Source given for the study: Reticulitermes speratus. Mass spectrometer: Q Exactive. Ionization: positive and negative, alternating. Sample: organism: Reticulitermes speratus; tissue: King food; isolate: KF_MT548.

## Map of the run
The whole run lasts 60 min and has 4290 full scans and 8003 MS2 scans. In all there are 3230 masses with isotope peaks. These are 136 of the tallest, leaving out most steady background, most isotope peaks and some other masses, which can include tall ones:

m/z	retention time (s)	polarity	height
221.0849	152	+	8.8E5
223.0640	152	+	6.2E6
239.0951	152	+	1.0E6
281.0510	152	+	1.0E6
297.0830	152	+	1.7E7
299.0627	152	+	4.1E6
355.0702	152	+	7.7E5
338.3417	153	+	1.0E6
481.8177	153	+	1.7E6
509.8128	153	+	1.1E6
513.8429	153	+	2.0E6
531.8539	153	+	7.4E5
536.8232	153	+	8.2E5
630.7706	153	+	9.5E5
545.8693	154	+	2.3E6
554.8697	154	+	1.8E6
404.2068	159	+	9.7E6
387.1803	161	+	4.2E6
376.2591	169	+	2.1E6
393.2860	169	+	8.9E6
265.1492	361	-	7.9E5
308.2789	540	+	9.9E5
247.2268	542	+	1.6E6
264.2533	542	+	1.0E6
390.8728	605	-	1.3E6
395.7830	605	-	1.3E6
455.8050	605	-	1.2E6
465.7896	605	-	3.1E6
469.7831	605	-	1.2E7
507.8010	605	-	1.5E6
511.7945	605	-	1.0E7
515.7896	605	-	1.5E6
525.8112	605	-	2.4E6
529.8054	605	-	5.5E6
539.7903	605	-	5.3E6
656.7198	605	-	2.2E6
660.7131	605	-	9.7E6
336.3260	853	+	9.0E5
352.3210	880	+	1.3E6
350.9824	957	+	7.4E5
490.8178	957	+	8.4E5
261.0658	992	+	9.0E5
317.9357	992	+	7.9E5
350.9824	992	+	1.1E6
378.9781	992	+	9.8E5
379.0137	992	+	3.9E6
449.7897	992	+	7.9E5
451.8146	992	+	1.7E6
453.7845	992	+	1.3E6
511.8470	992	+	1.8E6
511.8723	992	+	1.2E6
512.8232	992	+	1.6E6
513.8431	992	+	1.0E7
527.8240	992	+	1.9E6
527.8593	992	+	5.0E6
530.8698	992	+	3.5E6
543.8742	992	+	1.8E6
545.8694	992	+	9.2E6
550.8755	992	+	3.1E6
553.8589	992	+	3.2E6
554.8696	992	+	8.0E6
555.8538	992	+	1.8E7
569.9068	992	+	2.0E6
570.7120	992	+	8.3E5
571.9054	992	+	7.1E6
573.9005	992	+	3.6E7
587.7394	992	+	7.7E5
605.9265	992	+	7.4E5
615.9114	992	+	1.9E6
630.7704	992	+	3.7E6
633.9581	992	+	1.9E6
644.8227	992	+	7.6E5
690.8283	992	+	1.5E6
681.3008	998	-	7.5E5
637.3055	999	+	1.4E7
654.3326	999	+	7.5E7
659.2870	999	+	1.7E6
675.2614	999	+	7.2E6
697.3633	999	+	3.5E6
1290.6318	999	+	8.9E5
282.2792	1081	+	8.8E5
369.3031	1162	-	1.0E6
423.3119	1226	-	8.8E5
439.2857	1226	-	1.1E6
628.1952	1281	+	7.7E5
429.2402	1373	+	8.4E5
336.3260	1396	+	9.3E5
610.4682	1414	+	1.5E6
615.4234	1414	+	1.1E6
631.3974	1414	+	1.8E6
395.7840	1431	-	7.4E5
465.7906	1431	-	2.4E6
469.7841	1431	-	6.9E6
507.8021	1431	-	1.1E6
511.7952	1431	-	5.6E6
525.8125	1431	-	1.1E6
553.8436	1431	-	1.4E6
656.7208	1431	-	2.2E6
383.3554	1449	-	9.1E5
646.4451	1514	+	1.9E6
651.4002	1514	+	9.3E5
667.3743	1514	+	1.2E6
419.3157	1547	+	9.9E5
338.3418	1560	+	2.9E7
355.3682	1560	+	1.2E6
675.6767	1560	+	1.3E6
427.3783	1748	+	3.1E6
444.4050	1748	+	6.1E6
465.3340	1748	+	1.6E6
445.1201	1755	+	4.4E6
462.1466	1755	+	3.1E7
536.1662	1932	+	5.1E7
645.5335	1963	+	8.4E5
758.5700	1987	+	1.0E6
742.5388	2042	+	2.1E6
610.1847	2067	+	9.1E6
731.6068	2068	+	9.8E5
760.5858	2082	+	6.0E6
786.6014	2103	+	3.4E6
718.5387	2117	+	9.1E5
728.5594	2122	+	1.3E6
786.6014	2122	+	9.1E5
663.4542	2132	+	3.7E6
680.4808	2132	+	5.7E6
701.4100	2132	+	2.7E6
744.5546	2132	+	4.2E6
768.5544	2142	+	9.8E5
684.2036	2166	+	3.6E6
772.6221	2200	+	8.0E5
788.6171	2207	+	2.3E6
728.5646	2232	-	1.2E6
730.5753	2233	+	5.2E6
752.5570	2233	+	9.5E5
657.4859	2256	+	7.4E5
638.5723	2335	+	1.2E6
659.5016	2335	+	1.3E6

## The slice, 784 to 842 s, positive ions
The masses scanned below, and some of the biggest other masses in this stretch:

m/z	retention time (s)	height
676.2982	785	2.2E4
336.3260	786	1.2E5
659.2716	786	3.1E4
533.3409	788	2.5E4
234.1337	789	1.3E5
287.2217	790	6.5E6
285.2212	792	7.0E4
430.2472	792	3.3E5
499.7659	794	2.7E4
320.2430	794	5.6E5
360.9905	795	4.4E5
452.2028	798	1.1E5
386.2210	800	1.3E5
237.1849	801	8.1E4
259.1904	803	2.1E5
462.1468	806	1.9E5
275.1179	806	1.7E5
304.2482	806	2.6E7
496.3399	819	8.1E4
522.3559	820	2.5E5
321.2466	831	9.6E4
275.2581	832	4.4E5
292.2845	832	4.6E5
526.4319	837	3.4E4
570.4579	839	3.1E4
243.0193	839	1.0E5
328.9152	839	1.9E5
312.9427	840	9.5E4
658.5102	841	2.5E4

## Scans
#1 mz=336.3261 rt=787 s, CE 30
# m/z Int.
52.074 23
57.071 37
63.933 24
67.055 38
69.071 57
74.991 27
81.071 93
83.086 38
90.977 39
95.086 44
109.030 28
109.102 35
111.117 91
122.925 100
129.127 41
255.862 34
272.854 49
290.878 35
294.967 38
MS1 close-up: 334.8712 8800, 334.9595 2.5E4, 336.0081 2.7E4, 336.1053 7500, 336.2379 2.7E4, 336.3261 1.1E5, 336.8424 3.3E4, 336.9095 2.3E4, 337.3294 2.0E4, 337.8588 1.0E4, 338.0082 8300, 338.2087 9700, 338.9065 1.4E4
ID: Ion formula C22H42NO+; adduct and structure open. This scan alone may not settle the call. (p = 0.95) The spectrum may be mixed.

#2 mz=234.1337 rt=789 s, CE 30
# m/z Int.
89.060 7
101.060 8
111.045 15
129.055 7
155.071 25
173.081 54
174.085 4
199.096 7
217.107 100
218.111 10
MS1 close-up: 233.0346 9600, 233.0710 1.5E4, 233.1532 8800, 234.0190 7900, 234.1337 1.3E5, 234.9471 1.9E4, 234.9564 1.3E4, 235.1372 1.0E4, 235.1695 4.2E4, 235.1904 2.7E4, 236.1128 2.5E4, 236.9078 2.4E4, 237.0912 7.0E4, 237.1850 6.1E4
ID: Ion formula C10H20NO5+; adduct and structure open. (p = 1.00)

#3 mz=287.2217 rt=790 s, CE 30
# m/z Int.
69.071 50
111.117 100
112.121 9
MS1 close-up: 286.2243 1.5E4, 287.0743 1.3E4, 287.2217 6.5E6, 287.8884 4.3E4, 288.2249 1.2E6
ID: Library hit: 2,2,4-Trimethyl-1,3-pentadienol diisobutyrate; C16H30O4; [M+H]+; CC(C)C(=O)OCC(C)(C)C(OC(=O)C(C)C)C(C)C. (Organic acids and derivatives > Carboxylic acids and derivatives)

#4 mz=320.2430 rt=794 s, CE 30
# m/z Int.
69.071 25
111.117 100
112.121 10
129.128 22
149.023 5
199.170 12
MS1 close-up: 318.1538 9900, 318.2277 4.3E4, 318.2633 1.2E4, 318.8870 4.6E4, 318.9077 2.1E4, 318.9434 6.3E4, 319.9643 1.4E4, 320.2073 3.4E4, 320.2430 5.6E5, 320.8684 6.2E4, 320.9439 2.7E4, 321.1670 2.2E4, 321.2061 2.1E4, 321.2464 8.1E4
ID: Peaks explained: 199.170 C12H23O2+, 129.128 C8H17O+, 111.117 C8H15+, 69.071 C5H9+. C16H34NO5+; most likely C16H30O5 as [M+NH4]+. No structure assigned. (p = 0.95)

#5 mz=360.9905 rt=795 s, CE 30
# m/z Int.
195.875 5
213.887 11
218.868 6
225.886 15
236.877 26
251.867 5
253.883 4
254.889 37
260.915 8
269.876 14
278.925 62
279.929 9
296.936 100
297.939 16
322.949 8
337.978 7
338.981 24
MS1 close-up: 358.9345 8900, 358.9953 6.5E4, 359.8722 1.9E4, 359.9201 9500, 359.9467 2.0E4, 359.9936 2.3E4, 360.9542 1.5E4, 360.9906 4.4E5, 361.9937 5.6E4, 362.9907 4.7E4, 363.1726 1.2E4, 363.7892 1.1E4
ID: Likely inorganic or metal-containing ion. (p = 0.80)

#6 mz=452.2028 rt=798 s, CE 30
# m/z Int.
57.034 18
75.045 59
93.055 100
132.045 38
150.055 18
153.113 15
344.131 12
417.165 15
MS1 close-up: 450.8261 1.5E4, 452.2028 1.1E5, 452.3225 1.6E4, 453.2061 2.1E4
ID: C21H30N3O8+; most likely C21H26N2O8 as [M+NH4]+. No structure assigned. (p = 0.93). Class: Benzene and substituted derivatives.
Chance of each structure for C21H26N2O8 [M+NH4]+: O=C(Nc1ccc(Cc2ccc(NC(=O)OCC(O)CO)cc2)cc1)OCC(O)CO (in silico) (21%) | O=C(Nc1ccc(Cc2ccc(NC(=O)OC(CO)CO)cc2)cc1)OC(CO)CO (6%) | none of these (73%)

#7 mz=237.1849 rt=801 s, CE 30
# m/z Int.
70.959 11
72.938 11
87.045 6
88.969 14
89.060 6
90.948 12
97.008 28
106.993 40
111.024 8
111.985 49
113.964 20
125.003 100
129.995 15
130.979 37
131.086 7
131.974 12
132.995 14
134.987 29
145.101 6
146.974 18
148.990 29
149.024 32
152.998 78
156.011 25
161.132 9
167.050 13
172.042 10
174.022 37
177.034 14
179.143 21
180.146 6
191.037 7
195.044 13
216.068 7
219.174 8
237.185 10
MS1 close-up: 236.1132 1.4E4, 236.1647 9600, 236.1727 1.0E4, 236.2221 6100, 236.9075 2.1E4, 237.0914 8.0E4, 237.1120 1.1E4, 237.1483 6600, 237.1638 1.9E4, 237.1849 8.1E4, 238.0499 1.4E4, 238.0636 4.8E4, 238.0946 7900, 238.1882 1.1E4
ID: Tentative composition C15H25O2+. The call may need more than this one scan. Some main peaks are unassigned, so the spectrum may be mixed. The spectrum may be mixed.

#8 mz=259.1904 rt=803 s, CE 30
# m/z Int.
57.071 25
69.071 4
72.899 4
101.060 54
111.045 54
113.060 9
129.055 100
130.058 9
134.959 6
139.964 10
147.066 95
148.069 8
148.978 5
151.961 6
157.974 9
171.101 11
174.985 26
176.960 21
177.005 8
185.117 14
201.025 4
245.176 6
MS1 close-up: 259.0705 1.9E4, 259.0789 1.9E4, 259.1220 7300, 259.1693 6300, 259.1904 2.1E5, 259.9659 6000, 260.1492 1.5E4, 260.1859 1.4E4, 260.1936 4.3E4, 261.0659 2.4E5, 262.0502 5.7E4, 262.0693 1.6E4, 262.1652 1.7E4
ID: C14H27O4+; most likely C14H26O4 as [M+H]+. No structure assigned. (p = 0.98). Class: Fatty Acyls.
Chance of each structure for C14H26O4 [M+H]+: Diisobutyl adipate, CC(C)COC(=O)CCCCC(=O)OCC(C)C (49%) | dibutyladipate, CCCCOC(=O)CCCCC(=O)OCCCC (13%) | none of these (38%)

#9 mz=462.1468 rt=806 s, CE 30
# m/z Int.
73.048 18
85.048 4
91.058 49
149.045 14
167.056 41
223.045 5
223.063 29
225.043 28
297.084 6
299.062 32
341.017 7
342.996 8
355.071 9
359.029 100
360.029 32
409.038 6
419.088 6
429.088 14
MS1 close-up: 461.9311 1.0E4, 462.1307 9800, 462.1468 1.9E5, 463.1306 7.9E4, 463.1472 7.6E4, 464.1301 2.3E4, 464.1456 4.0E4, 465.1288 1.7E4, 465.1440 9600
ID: Likely siloxane background ion. (p = 0.95)

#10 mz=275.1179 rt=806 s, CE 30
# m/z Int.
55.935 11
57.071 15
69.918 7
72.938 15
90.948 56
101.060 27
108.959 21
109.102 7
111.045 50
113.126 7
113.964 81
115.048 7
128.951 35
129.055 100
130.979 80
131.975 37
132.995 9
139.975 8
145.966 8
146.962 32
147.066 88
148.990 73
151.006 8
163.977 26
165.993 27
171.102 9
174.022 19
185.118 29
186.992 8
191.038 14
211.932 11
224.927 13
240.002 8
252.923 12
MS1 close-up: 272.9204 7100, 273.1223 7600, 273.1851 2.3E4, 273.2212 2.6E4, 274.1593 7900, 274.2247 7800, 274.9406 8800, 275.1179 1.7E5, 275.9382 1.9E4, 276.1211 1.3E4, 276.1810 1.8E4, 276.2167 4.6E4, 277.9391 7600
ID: Likely iron adduct ion: FeC11H25NO3+. (p = 0.91)

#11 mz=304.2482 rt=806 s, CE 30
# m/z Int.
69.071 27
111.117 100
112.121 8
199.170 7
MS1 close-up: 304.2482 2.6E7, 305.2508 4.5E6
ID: Peaks explained: 199.170 C12H23O2+, 111.117 C8H15+, 69.071 C5H9+. [M+NH4]+ of C16H30O4, probably 2,2,4-Trimethyl-1,3-pentadienol diisobutyrate, CC(C)C(=O)OCC(C)(C)C(OC(=O)C(C)C)C(C)C. (p = 0.87). Class: Carboxylic acids and derivatives.
Chance of each structure for C16H30O4 [M+NH4]+: 2,2,4-Trimethyl-1,3-pentadienol diisobutyrate, CC(C)C(=O)OCC(C)(C)C(OC(=O)C(C)C)C(C)C (87%) | (3-butanoyloxy-2,2,4-trimethylpentyl) butanoate, CCCC(=O)OCC(C)(C)C(OC(=O)CCC)C(C)C (4%) | none of these (9%)

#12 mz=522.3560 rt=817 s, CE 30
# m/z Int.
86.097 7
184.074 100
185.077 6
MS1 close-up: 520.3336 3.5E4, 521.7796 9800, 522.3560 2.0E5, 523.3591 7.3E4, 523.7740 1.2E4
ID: Fragments: 184.074 C5H15NO4P+, 86.097 C5H12N+. Lipid: LPC 18:1 (C26H52NO7P, [M+H]+).

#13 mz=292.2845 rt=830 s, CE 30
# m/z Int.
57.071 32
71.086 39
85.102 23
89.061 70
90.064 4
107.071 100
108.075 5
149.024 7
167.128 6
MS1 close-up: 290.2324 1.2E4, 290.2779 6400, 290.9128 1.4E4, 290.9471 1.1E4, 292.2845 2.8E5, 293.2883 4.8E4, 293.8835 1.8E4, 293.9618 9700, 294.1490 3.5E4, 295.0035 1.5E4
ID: C16H38NO3+; most likely C16H34O3 as [M+NH4]+. No structure assigned. (p = 0.83). Class: Organooxygen compounds.
Chance of each structure for C16H34O3 [M+NH4]+: 2-(2-dodecoxyethoxy)ethanol, CCCCCCCCCCCCOCCOCCO (48%) | none of these (52%)

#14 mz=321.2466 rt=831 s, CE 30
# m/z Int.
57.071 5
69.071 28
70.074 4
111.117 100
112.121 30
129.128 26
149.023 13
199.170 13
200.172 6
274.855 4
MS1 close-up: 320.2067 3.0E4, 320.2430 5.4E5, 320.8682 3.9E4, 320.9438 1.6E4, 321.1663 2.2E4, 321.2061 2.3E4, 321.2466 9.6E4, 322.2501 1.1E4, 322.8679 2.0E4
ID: C16H34NO5+; most likely C16H30O5 as [M+NH4]+. No structure assigned. The selected precursor is its M+1 isotope peak. (p = 0.90) The spectrum may be mixed.

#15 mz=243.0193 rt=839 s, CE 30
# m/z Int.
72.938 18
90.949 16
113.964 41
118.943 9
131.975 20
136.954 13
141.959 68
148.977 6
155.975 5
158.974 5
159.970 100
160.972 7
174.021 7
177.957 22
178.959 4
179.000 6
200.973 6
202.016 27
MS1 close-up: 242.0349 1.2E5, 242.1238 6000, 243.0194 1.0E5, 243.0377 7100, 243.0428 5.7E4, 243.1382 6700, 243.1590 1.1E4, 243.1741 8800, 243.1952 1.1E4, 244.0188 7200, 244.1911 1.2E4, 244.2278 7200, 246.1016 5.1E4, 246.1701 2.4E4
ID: Likely inorganic or metal-containing ion. (p = 0.80)

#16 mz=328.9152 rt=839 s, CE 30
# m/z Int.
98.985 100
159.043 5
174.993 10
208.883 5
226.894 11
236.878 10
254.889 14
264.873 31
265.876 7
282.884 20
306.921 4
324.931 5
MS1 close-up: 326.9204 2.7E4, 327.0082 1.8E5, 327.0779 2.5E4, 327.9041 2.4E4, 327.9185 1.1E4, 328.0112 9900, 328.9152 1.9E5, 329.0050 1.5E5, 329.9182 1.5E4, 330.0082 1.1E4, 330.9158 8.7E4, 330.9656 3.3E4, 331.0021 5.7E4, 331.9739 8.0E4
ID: Likely inorganic or metal-containing ion. (p = 0.80)

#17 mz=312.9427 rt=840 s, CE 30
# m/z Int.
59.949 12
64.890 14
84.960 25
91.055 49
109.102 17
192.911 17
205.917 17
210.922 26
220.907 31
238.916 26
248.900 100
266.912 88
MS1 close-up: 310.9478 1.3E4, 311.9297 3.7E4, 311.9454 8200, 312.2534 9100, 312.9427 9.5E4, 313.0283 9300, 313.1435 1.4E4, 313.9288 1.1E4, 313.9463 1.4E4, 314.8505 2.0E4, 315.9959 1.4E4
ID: Likely inorganic or metal-containing ion. (p = 0.80)

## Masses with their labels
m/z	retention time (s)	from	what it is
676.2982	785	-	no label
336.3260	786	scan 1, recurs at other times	probably C22H42NO+ (the spectrum may be mixed) (perhaps background, or a peak's tail)
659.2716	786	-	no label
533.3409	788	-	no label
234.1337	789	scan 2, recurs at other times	C10H20NO5+ (perhaps background, or a peak's tail)
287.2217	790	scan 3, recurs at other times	putatively 2,2,4-Trimethyl-1,3-pentadienol diisobutyrate, C16H30O4 [M+H]+, usually a lab contaminant (perhaps background, or a peak's tail)
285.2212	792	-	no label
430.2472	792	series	likely an ethoxylated polymer, one of a series with steps of C2H4O
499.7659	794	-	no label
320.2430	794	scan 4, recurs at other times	probably C16H30O5 [M+NH4]+ (perhaps background, or a peak's tail)
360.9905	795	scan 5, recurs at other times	probably an inorganic or metal-containing ion (perhaps background, or a peak's tail)
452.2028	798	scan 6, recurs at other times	probably C21H26N2O8 [M+NH4]+ (perhaps background, or a peak's tail)
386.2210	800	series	likely an ethoxylated polymer, one of a series with steps of C2H4O
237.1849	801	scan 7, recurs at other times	tentatively C15H25O2+ (the spectrum may be mixed) (perhaps background, or a peak's tail)
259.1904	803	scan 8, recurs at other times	probably C14H26O4 [M+H]+ (perhaps background, or a peak's tail)
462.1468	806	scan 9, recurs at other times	probably a siloxane background ion (perhaps background, or a peak's tail)
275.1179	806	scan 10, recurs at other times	probably an iron adduct ion (perhaps background, or a peak's tail)
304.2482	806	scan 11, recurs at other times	likely 2,2,4-Trimethyl-1,3-pentadienol diisobutyrate, C16H30O4 [M+NH4]+, usually a lab contaminant (perhaps background, or a peak's tail)
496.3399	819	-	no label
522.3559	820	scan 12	LPC 18:1, C26H52NO7P [M+H]+
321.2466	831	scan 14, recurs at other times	perhaps an isotope peak of C16H34NO5+ (perhaps background, or a peak's tail)
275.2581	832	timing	probably [M+H]+ of the molecule that gives 292.2845 (C16H34O3)
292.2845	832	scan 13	probably C16H34O3 [M+NH4]+
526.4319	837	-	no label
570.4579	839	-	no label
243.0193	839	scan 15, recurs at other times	probably an inorganic or metal-containing ion (perhaps background, or a peak's tail)
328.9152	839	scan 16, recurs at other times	probably an inorganic or metal-containing ion (perhaps background, or a peak's tail)
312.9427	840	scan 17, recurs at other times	probably an inorganic or metal-containing ion (perhaps background, or a peak's tail)
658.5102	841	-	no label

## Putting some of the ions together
- At 832 s, 2 masses probably come from one molecule, C16H34O3: 292.2845 [M+NH4]+ and 275.2581 [M+H]+.